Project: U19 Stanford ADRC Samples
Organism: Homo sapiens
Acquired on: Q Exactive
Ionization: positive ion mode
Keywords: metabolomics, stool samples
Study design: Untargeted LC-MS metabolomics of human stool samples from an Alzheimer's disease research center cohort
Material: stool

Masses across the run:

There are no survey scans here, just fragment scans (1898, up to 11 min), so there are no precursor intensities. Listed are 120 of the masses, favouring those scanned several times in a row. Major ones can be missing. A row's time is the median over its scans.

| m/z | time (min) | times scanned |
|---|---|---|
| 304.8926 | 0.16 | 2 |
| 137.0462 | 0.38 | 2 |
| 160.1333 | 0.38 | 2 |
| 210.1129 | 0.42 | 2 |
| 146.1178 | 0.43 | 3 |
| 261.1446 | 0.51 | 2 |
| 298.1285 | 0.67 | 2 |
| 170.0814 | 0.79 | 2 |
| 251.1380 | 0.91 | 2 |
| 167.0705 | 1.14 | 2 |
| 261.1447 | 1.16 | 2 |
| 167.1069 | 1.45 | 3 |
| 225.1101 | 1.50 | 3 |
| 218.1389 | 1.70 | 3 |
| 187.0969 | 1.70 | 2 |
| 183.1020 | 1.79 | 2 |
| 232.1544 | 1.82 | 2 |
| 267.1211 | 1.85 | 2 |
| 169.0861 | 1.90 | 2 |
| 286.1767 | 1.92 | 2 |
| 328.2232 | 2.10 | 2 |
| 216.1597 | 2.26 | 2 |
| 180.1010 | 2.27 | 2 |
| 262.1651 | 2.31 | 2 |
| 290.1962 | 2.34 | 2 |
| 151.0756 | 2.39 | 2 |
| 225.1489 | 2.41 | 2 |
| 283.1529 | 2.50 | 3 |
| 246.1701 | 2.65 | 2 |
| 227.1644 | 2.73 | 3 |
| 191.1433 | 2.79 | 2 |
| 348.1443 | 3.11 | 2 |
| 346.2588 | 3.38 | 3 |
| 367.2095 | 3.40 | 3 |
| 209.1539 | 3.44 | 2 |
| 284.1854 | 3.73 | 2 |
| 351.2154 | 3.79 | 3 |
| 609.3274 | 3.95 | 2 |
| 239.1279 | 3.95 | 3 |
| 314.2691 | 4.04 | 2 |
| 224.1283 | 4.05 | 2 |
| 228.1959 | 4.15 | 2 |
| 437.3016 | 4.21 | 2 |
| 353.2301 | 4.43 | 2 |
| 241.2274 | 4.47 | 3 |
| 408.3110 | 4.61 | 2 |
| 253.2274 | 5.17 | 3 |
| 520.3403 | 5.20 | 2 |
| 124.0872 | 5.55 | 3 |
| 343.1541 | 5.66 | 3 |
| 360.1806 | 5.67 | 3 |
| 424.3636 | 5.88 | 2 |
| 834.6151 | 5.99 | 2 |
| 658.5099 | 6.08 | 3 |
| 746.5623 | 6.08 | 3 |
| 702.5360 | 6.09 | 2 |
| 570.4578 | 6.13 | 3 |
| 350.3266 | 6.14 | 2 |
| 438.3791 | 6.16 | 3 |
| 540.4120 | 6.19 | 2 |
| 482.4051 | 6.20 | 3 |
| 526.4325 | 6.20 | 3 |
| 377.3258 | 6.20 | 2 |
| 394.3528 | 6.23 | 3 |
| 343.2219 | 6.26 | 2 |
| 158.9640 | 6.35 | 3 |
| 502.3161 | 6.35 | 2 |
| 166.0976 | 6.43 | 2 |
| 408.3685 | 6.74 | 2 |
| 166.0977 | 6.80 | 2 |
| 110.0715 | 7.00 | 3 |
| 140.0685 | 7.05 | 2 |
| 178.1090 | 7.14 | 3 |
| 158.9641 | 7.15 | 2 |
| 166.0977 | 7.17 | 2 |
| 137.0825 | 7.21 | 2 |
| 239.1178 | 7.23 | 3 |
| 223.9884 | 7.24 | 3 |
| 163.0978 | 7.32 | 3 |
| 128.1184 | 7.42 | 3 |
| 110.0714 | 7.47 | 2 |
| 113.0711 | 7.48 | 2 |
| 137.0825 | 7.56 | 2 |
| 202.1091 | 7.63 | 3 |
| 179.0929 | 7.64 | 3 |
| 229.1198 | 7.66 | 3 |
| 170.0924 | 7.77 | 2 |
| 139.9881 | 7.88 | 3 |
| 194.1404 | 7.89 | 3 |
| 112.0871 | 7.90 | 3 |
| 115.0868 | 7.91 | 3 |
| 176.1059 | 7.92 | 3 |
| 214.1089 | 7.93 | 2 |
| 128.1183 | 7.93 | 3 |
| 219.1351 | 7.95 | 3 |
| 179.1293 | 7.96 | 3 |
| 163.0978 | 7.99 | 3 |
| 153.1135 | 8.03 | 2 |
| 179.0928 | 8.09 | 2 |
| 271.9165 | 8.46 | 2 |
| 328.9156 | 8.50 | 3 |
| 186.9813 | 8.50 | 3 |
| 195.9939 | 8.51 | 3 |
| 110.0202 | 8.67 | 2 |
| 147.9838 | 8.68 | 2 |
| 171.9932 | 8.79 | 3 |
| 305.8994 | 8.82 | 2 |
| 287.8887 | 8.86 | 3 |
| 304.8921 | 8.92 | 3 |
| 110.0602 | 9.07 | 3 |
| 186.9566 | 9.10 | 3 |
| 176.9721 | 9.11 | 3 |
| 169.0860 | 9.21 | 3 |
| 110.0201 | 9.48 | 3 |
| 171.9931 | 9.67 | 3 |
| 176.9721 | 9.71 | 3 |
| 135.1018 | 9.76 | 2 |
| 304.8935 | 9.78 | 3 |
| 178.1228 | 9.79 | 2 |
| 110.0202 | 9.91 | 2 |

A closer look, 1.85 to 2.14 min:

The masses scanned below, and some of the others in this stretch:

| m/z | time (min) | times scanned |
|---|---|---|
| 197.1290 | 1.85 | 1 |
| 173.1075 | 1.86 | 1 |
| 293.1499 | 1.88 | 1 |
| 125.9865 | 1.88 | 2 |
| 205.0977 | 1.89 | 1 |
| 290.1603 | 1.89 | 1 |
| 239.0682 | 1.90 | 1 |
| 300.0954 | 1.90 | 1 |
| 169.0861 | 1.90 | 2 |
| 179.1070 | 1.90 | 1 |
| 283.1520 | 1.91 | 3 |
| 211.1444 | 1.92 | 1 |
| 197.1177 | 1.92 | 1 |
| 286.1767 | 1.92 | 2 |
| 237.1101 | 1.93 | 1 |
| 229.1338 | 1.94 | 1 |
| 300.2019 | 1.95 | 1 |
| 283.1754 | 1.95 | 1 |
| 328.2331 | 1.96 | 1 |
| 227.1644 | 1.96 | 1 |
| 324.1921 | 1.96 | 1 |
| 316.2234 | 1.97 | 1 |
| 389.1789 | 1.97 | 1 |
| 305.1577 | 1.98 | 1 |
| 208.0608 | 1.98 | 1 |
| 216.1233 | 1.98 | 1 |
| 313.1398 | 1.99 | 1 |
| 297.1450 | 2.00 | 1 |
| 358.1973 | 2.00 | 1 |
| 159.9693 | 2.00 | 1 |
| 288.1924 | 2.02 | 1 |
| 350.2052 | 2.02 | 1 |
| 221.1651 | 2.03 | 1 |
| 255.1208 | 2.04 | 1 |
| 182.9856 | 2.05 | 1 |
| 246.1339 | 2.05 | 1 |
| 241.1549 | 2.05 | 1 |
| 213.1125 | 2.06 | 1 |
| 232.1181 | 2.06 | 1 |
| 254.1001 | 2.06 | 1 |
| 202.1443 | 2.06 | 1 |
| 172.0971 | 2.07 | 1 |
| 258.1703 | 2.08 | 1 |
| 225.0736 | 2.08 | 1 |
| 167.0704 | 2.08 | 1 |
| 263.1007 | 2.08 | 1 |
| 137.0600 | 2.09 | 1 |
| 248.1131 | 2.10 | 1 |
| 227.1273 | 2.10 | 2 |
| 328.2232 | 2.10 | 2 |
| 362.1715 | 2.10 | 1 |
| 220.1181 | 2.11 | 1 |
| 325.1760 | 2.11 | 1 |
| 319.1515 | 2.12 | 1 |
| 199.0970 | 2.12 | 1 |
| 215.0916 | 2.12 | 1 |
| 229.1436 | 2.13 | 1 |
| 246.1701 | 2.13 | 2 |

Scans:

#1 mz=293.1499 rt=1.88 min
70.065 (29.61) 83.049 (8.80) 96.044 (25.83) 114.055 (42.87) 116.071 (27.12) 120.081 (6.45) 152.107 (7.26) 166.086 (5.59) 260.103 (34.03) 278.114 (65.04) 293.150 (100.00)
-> Likely formula C15H20N2O4 ([M+H]+, ion C15H21N2O4+). This scan alone may not settle the call. Confidence 0.89.
Peak formulas, by exact mass: m/z 293.150 C15H21N2O4+ (precursor); m/z 260.103 C15H16O4+•; m/z 166.086 C9H12NO2+; m/z 152.107 C9H14NO+; m/z 120.081 C8H10N+; m/z 116.071 C5H10NO2+; m/z 114.055 C5H8NO2+; m/z 96.044 C5H6NO+; m/z 83.049 C5H7O+; m/z 70.065 C4H8N+

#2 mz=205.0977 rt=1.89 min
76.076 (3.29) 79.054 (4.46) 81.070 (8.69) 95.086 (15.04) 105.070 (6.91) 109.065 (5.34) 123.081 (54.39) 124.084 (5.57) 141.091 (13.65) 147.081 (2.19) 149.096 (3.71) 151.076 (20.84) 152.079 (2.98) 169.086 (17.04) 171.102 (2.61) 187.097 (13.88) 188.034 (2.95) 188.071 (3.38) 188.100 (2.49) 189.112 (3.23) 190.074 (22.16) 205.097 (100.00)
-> Likely formula C11H12N2O2 ([M+H]+, ion C11H13N2O2+). Confidence 0.74.
Peak formulas, by exact mass: m/z 205.097 C11H13N2O2+ (precursor); m/z 190.074 C10H10N2O2+•; m/z 188.071 C11H10NO2+; m/z 151.076 C9H11O2+; m/z 149.096 C10H13O+; m/z 147.081 C10H11O+; m/z 123.081 C8H11O+; m/z 109.065 C7H9O+; m/z 105.070 C8H9+; m/z 95.086 C7H11+; m/z 81.070 C6H9+; m/z 79.054 C6H7+

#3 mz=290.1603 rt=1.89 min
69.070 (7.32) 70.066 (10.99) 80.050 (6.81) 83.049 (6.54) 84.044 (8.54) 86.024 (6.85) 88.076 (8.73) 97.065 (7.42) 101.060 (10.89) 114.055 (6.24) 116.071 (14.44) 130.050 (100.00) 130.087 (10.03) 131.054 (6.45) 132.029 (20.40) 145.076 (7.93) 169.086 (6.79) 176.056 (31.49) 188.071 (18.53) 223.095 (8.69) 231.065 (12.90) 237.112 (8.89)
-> Likely formula C13H23NO6 ([M+H]+, ion C13H24NO6+). Confidence 0.81.
Peak formulas, by exact mass: m/z 237.112 C13H17O4+; m/z 188.071 C11H10NO2+; m/z 176.056 C6H10NO5+; m/z 169.086 C9H13O3+; m/z 132.029 C4H6NO4+; m/z 130.087 C6H12NO2+; m/z 130.050 C5H8NO3+; m/z 116.071 C5H10NO2+; m/z 114.055 C5H8NO2+; m/z 101.060 C5H9O2+; m/z 97.065 C6H9O+; m/z 88.076 C4H10NO+; m/z 86.024 C3H4NO2+; m/z 84.044 C4H6NO+; m/z 83.049 C5H7O+; m/z 80.050 C5H6N+; m/z 70.066 C4H8N+; m/z 69.070 C5H9+
Candidates for C13H23NO6 [M+H]+, with the chance of each: O=C(O)CCC(NC(=O)CCCCCCCO)C(=O)O (in silico) (0.05); 2-(3-hydroxyoctanoylamino)pentanedioic acid, CCCCCC(O)CC(=O)NC(CCC(=O)O)C(=O)O (in silico) (0.05); other (0.90)

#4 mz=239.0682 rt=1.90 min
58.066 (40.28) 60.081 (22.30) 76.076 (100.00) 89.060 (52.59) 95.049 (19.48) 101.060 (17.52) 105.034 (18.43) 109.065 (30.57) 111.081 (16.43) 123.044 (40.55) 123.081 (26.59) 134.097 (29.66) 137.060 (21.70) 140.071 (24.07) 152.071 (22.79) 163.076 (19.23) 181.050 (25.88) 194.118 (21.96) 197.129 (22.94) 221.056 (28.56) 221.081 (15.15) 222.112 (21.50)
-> Small ions: 140.071 C7H10NO2+, 134.097 C9H12N+, 101.060 C5H9O2+, 89.060 C4H9O2+, 76.076 C3H10NO+, 60.081 C3H10N+, 58.066 C3H8N+. Possible markers: 89.060 (polyethylene glycol unit).

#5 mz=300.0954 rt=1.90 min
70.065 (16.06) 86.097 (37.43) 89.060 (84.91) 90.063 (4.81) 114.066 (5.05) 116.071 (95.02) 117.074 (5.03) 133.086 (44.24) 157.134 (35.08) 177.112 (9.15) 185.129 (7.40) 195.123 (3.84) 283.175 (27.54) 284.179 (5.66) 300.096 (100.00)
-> Likely formula C13H15N3O4 ([M+Na]+, ion C13H15N3NaO4+). Another ion of the same compound would help confirm this. Confidence 0.79.
Peak formulas, by exact mass: m/z 300.096 C13H15N3NaO4+ (precursor); m/z 116.071 C5H10NO2+; m/z 114.066 C4H8N3O+; m/z 89.060 C4H9O2+; m/z 86.097 C5H12N+; m/z 70.065 C4H8N+

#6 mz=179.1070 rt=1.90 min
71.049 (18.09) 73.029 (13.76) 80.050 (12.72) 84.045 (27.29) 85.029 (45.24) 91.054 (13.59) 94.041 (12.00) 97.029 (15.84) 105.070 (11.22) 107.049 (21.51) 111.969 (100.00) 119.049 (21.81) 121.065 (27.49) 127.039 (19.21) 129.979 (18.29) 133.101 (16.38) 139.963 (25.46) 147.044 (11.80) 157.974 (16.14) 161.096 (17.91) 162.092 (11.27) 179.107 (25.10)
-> Precursor loses H2O to 161.096, CH2O2 to 133.101. Small ions: 133.101 C10H13+, 105.070 C8H9+, 91.054 C7H7+, 85.029 C4H5O2+, 73.029 C3H5O2+, 71.049 C4H7O+.

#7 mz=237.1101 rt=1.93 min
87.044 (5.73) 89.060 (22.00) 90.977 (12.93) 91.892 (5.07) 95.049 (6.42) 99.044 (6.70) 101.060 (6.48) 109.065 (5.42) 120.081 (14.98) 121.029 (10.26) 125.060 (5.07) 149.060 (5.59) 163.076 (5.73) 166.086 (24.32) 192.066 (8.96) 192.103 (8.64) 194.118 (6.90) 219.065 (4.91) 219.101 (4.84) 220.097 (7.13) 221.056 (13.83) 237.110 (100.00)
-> Small ions: 120.081 C8H10N+, 89.060 C4H9O2+, 87.044 C4H7O2+. Possible markers: 120.081 (phenylalanine immonium), 89.060 (polyethylene glycol unit).

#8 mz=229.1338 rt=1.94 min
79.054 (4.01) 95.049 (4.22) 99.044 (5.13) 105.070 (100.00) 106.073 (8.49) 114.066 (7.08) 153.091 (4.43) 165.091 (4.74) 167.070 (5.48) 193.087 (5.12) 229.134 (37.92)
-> Likely formula C14H16N2O ([M+H]+, ion C14H17N2O+). Confidence 0.82.
Peak formulas, by exact mass: m/z 229.134 C14H17N2O+ (precursor); m/z 105.070 C8H9+; m/z 95.049 C6H7O+; m/z 79.054 C6H7+

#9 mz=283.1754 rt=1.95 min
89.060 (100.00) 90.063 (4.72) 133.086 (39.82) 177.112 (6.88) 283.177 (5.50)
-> Putatively Hexaethylene glycol (C12H26O7, [M+H]+): OCCOCCOCCOCCOCCOCCO Stereochemistry is not determined.
Peak formulas, by exact mass: m/z 283.177 C12H27O7+ (precursor); m/z 177.112 C8H17O4+ from *CCOCCOCCOCCO; m/z 133.086 C6H13O3+ from *CCOCCOCCO; m/z 89.060 C4H9O2+ from *CCOCCO

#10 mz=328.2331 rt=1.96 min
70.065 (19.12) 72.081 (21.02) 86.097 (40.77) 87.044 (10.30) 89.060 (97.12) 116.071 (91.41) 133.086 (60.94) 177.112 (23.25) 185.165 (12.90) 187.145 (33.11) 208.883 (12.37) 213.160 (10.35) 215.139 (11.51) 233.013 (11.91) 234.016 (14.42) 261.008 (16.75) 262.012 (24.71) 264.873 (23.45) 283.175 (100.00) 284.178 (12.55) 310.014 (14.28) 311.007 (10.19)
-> Tentative composition C14H34NO7+. Confidence 0.70.
Peak formulas, by exact mass: m/z 283.175 C12H27O7+; m/z 177.112 C8H17O4+; m/z 133.086 C6H13O3+; m/z 89.060 C4H9O2+; m/z 87.044 C4H7O2+

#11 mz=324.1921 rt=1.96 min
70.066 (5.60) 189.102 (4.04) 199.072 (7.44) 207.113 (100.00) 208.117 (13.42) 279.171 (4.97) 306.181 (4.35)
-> Tentative composition C16H26N3O4+. Confidence 0.79.
Peak formulas, by exact mass: m/z 306.181 C16H24N3O3+; m/z 279.171 C15H23N2O3+; m/z 207.113 C11H15N2O2+; m/z 199.072 C8H11N2O4+; m/z 189.102 C11H13N2O+; m/z 70.066 C4H8N+

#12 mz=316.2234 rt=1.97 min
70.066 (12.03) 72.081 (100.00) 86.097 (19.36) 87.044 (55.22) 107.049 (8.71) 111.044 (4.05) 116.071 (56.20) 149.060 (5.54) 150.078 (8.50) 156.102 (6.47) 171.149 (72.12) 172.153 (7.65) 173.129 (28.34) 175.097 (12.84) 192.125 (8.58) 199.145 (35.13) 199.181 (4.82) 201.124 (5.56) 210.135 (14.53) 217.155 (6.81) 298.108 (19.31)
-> Tentatively CC(C)C(N)C(=O)NC(C(=O)NC(C(=O)O)C(C)C)C(C)C or a related isomer (C15H29N3O4, [M+H]+). Confidence 0.67.
Peak formulas, by exact mass: m/z 217.155 C10H21N2O3+; m/z 201.124 C9H17N2O3+; m/z 199.181 C11H23N2O+; m/z 199.145 C10H19N2O2+; m/z 175.097 C8H15O4+; m/z 173.129 C8H17N2O2+; m/z 171.149 C9H19N2O+; m/z 156.102 C8H14NO2+; m/z 149.060 C9H9O2+; m/z 116.071 C5H10NO2+; m/z 111.044 C6H7O2+; m/z 107.049 C7H7O+; m/z 87.044 C4H7O2+; m/z 86.097 C5H12N+; m/z 72.081 C4H10N+; m/z 70.066 C4H8N+

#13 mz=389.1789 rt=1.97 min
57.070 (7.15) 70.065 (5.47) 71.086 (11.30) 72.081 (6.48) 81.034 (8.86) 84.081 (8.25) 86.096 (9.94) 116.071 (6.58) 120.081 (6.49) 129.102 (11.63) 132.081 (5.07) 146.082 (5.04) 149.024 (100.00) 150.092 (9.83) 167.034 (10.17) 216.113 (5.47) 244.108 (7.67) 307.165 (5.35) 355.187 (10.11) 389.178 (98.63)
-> Small ions: 150.092 C9H12NO+, 146.082 C6H12NO3+, 132.081 C9H10N+, 120.081 C8H10N+, 116.071 C5H10NO2+, 86.096 C5H12N+, 84.081 C5H10N+, 81.034 C5H5O+, 72.081 C4H10N+, 71.086 C5H11+, 70.065 C4H8N+, 57.070 C4H9+.

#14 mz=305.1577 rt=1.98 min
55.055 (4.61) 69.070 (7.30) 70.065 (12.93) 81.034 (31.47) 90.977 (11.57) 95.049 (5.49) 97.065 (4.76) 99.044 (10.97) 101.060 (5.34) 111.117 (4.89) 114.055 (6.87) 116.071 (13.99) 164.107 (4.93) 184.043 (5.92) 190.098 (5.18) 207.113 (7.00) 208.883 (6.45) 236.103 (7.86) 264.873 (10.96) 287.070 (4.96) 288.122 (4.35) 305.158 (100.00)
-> Elutes with scan 9, and the two masses fit one molecule, C12H26O7, as [M+H]+ there and [M+Na]+ here. Going by this scan only: Small ions: 164.107 C10H14NO+, 116.071 C5H10NO2+, 114.055 C5H8NO2+, 111.117 C8H15+, 101.060 C5H9O2+, 81.034 C5H5O+, 70.065 C4H8N+, 69.070 C5H9+, 55.055 C4H7+. Possible markers: 70.065 (proline immonium).

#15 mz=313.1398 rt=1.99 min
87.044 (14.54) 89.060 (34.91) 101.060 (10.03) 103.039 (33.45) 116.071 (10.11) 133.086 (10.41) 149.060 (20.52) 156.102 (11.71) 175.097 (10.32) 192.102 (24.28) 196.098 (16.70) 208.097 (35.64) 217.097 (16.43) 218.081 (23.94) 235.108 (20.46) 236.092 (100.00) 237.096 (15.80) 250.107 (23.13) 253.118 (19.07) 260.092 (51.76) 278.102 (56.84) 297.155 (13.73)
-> Likely formula C14H20N2O6 ([M+H]+, ion C14H21N2O6+). Confidence 0.81.
Peak formulas, by exact mass: m/z 278.102 C14H16NO5+; m/z 260.092 C14H14NO4+; m/z 253.118 C12H17N2O4+; m/z 250.107 C13H16NO4+; m/z 236.092 C12H14NO4+; m/z 235.108 C12H15N2O3+; m/z 218.081 C12H12NO3+; m/z 217.097 C12H13N2O2+; m/z 208.097 C11H14NO3+; m/z 196.098 C10H14NO3+; m/z 192.102 C11H14NO2+; m/z 175.097 C8H15O4+; m/z 156.102 C8H14NO2+; m/z 149.060 C9H9O2+; m/z 133.086 C6H13O3+; m/z 116.071 C5H10NO2+; m/z 103.039 C4H7O3+; m/z 101.060 C5H9O2+; m/z 89.060 C4H9O2+; m/z 87.044 C4H7O2+

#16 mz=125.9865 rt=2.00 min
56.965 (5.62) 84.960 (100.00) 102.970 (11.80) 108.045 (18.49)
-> Likely calcium adduct ion: CaC3H4NO2+. Confidence 0.65.

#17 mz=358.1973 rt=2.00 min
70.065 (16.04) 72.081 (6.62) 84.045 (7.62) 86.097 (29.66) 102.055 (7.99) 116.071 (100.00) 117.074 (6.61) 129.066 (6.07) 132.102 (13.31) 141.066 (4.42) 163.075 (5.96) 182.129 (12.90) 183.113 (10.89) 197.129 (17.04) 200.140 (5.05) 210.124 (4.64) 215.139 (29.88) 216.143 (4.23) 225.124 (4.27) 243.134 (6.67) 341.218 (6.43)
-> Tentatively Glu-Leu-Pro, CC(C)CC(NC(=O)C(N)CCC(=O)O)C(=O)N1CCCC1C(=O)O or a related isomer (C16H27N3O6, [M+H]+). Confidence 0.52. Likely class: Carboxylic acids and derivatives.
Peak formulas, by exact mass: m/z 243.134 C11H19N2O4+; m/z 225.124 C11H17N2O3+; m/z 215.139 C10H19N2O3+; m/z 210.124 C10H16N3O2+; m/z 200.140 C9H18N3O2+; m/z 197.129 C10H17N2O2+; m/z 183.113 C9H15N2O2+; m/z 182.129 C9H16N3O+; m/z 163.075 C10H11O2+; m/z 141.066 C6H9N2O2+; m/z 132.102 C6H14NO2+; m/z 129.066 C5H9N2O2+; m/z 116.071 C5H10NO2+; m/z 102.055 C4H8NO2+; m/z 86.097 C5H12N+; m/z 84.045 C4H6NO+; m/z 72.081 C4H10N+; m/z 70.065 C4H8N+
Candidates for C16H27N3O6 [M+H]+, with the chance of each: Glu-Leu-Pro, CC(C)CC(NC(=O)C(N)CCC(=O)O)C(=O)N1CCCC1C(=O)O (0.40); Glu-Ile-Pro, CCC(C)C(NC(=O)C(N)CCC(=O)O)C(=O)N1CCCC1C(=O)O (0.05); other (0.55)

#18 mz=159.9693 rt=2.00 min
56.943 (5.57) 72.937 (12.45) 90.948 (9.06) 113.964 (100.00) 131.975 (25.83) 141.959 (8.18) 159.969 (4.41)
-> Likely inorganic or metal-containing ion. Confidence 0.80.

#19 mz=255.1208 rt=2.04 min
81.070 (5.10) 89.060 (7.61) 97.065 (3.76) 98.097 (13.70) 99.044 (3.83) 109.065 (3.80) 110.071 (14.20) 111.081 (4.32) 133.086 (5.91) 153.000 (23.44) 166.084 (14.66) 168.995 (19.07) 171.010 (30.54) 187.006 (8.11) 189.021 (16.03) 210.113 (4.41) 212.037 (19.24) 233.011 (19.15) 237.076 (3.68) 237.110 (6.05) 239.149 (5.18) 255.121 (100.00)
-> Precursor loses H2O to 237.110. Small ions: 133.086 C6H13O3+, 99.044 C5H7O2+, 98.097 C6H12N+, 89.060 C4H9O2+, 81.070 C6H9+. Possible markers: 133.086 (polyethylene glycol unit), 89.060 (polyethylene glycol unit).

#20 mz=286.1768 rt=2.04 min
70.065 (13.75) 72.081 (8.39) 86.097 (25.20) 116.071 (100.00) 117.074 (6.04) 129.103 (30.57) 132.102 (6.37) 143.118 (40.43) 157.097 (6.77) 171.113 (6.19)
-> Tentatively Gly-Ile-Pro, CCC(C)C(NC(=O)CN)C(=O)N1CCCC1C(=O)O or a related isomer (C13H23N3O4, [M+H]+). Confidence 0.51.
Peak formulas, by exact mass: m/z 171.113 C8H15N2O2+; m/z 157.097 C7H13N2O2+; m/z 143.118 C7H15N2O+; m/z 132.102 C6H14NO2+; m/z 129.103 C6H13N2O+; m/z 116.071 C5H10NO2+; m/z 86.097 C5H12N+; m/z 72.081 C4H10N+; m/z 70.065 C4H8N+

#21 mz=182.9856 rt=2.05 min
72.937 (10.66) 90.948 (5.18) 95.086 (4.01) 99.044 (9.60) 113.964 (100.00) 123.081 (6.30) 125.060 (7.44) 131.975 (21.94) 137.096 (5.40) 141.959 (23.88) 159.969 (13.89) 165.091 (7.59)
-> Likely inorganic or metal-containing ion. Confidence 0.80.

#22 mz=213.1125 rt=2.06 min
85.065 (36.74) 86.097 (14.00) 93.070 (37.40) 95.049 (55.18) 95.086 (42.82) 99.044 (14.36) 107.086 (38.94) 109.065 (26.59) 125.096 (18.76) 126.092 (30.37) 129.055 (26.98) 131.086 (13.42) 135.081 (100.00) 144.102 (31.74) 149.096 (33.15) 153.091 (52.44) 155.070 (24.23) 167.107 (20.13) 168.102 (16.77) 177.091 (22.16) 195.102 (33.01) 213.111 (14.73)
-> Precursor loses H2O to 195.102, 2 H2O to 177.091, C2H4O2 to 153.091, CH2O2 + H2O to 149.096. Small ions: 149.096 C10H13O+, 135.081 C9H11O+, 109.065 C7H9O+, 107.086 C8H11+, 95.086 C7H11+, 93.070 C7H9+.

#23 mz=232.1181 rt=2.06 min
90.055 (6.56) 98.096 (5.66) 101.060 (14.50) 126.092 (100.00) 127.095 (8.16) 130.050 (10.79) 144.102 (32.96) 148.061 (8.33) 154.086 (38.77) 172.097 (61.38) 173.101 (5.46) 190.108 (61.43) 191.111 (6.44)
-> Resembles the [M+H]+ spectrum of a known compound (CC(=O)OC(C)C(NC(C)C(=O)O)C(=O)O, m/z 234.0972); the precursor differs by +CH2 -O. 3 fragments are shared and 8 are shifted. Likely C10H17NO5, observed as [M+H]+. The formula is firmer than the structure.
Peak formulas, by exact mass: m/z 190.108 C8H16NO4+; m/z 172.097 C8H14NO3+; m/z 154.086 C8H12NO2+; m/z 144.102 C7H14NO2+; m/z 130.050 C5H8NO3+; m/z 126.092 C7H12NO+; m/z 98.096 C6H12N+

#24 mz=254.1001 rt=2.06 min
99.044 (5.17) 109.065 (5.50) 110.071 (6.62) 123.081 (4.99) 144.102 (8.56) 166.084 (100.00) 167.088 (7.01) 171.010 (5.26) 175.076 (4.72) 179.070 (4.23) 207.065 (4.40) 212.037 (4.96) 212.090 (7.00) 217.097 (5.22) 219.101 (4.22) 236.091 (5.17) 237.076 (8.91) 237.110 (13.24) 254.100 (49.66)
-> Elutes with scan 23, and the two masses fit one molecule, C10H17NO5, as [M+H]+ there and [M+Na]+ here. That would make the ion C10H17NNaO5+.
Peak formulas, by exact mass: m/z 254.100 C10H17NNaO5+ (precursor); m/z 212.090 C8H15NNaO4+; m/z 179.070 C10H11O3+; m/z 166.084 C7H13NNaO2+; m/z 144.102 C7H14NO2+; m/z 123.081 C8H11O+; m/z 109.065 C7H9O+; m/z 99.044 C5H7O2+

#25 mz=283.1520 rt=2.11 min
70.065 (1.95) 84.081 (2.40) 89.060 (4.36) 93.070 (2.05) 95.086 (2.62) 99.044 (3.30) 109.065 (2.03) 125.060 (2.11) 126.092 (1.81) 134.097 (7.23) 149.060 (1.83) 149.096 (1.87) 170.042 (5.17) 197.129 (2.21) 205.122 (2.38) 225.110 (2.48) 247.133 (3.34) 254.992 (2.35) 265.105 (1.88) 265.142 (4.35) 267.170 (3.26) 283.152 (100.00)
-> Precursor loses H2O to 265.142. Small ions: 134.097 C9H12N+, 126.092 C7H12NO+, 95.086 C7H11+, 93.070 C7H9+, 89.060 C4H9O2+, 84.081 C5H10N+, 70.065 C4H8N+. Possible markers: 89.060 (polyethylene glycol unit), 84.081 (lysine or pipecolate immonium), 70.065 (proline immonium).

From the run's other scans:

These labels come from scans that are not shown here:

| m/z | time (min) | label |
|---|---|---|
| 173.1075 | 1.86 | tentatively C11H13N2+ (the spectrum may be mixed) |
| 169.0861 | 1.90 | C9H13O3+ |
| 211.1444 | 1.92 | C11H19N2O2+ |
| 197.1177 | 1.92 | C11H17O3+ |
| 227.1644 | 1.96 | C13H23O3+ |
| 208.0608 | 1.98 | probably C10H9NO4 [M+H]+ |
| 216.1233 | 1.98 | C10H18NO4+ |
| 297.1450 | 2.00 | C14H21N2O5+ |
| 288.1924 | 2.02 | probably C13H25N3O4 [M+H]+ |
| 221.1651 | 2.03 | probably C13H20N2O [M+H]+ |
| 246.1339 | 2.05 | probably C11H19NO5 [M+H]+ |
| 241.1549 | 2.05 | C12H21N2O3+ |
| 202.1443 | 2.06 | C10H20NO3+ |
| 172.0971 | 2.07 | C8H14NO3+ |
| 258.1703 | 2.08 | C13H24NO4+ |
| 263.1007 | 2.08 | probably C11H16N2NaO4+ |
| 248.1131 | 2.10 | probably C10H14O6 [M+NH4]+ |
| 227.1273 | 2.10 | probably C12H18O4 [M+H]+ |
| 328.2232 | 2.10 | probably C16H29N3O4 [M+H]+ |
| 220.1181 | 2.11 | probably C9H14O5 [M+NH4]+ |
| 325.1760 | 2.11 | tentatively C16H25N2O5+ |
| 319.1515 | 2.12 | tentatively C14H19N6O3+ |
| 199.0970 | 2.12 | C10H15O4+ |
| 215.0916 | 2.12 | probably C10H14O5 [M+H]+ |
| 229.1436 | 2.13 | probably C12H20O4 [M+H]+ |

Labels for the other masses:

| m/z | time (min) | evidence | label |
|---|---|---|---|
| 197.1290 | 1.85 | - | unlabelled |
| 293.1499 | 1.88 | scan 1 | probably C15H20N2O4 [M+H]+ |
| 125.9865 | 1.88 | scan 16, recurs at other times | probably a calcium adduct ion (perhaps background, or a peak's tail) |
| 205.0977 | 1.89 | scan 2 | probably C11H12N2O2 [M+H]+ |
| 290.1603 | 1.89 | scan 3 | probably C13H23NO6 [M+H]+ |
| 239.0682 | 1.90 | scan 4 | unlabelled |
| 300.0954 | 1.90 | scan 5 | probably C13H15N3O4 [M+Na]+ |
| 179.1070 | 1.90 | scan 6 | unlabelled |
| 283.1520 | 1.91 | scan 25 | unlabelled |
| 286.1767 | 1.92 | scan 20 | tentatively Gly-Ile-Pro or an isomer, C13H23N3O4 [M+H]+ |
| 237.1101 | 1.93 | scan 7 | unlabelled |
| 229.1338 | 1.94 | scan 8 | probably C14H16N2O [M+H]+ |
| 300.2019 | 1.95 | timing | probably [M+NH4]+ of the molecule that gives 283.1754 (putatively Hexaethylene glycol), usually a lab contaminant |
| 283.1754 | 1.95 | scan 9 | putatively Hexaethylene glycol, C12H26O7 [M+H]+, usually a lab contaminant |
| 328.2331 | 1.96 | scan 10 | tentatively C14H34NO7+ |
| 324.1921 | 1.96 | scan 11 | tentatively C16H26N3O4+ |
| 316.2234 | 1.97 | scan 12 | tentatively CC(C)C(N)C(=O)NC(C(=O)NC(C(=O)O)C(C)C)C(C)C or an isomer, C15H29N3O4 [M+H]+ |
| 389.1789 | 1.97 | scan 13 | unlabelled |
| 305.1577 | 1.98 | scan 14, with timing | probably [M+Na]+ of the molecule that gives 283.1754 (putatively Hexaethylene glycol), usually a lab contaminant |
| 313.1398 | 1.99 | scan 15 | probably C14H20N2O6 [M+H]+ |
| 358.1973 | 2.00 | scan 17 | tentatively Glu-Leu-Pro or an isomer, C16H27N3O6 [M+H]+ |
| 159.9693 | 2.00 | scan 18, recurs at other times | probably an inorganic or metal-containing ion (perhaps background, or a peak's tail) |
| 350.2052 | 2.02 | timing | probably [M+Na]+ of the molecule that gives 328.2232 (C16H29N3O4) |
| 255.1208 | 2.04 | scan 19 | unlabelled |
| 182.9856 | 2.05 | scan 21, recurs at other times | probably an inorganic or metal-containing ion (perhaps background, or a peak's tail) |
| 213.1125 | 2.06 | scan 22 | unlabelled |
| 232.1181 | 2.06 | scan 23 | probably C10H17NO5 [M+H]+ |
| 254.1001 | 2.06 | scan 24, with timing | probably [M+Na]+ of the molecule that gives 232.1181 (C10H17NO5) |
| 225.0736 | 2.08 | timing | probably [M+Na]+ of the molecule that gives 220.1181 (C9H14O5) |
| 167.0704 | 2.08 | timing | probably [M+H-2H2O]+ of the molecule that gives 220.1181 (C9H14O5) |
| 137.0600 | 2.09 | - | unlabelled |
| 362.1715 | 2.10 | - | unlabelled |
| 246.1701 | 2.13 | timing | probably [M+NH4]+ of the molecule that gives 229.1436 (C12H20O4) |

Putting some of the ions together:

- At 1.95 min, 3 masses probably come from one molecule, putatively Hexaethylene glycol (C12H26O7), usually a lab contaminant: 283.1754 [M+H]+, 305.1577 [M+Na]+ and 300.2019 [M+NH4]+.
- At 2.06 min, 2 masses probably come from one molecule, C10H17NO5: 232.1181 [M+H]+ and 254.1001 [M+Na]+.
- At 2.10 min, 2 masses probably come from one molecule, C16H29N3O4: 328.2232 [M+H]+ and 350.2052 [M+Na]+.
- At 2.11 min, 3 masses probably come from one molecule, C9H14O5: 220.1181 [M+NH4]+, 225.0736 [M+Na]+ and 167.0704 [M+H-2H2O]+.
- At 2.13 min, 2 masses probably come from one molecule, C12H20O4: 229.1436 [M+H]+ and 246.1701 [M+NH4]+.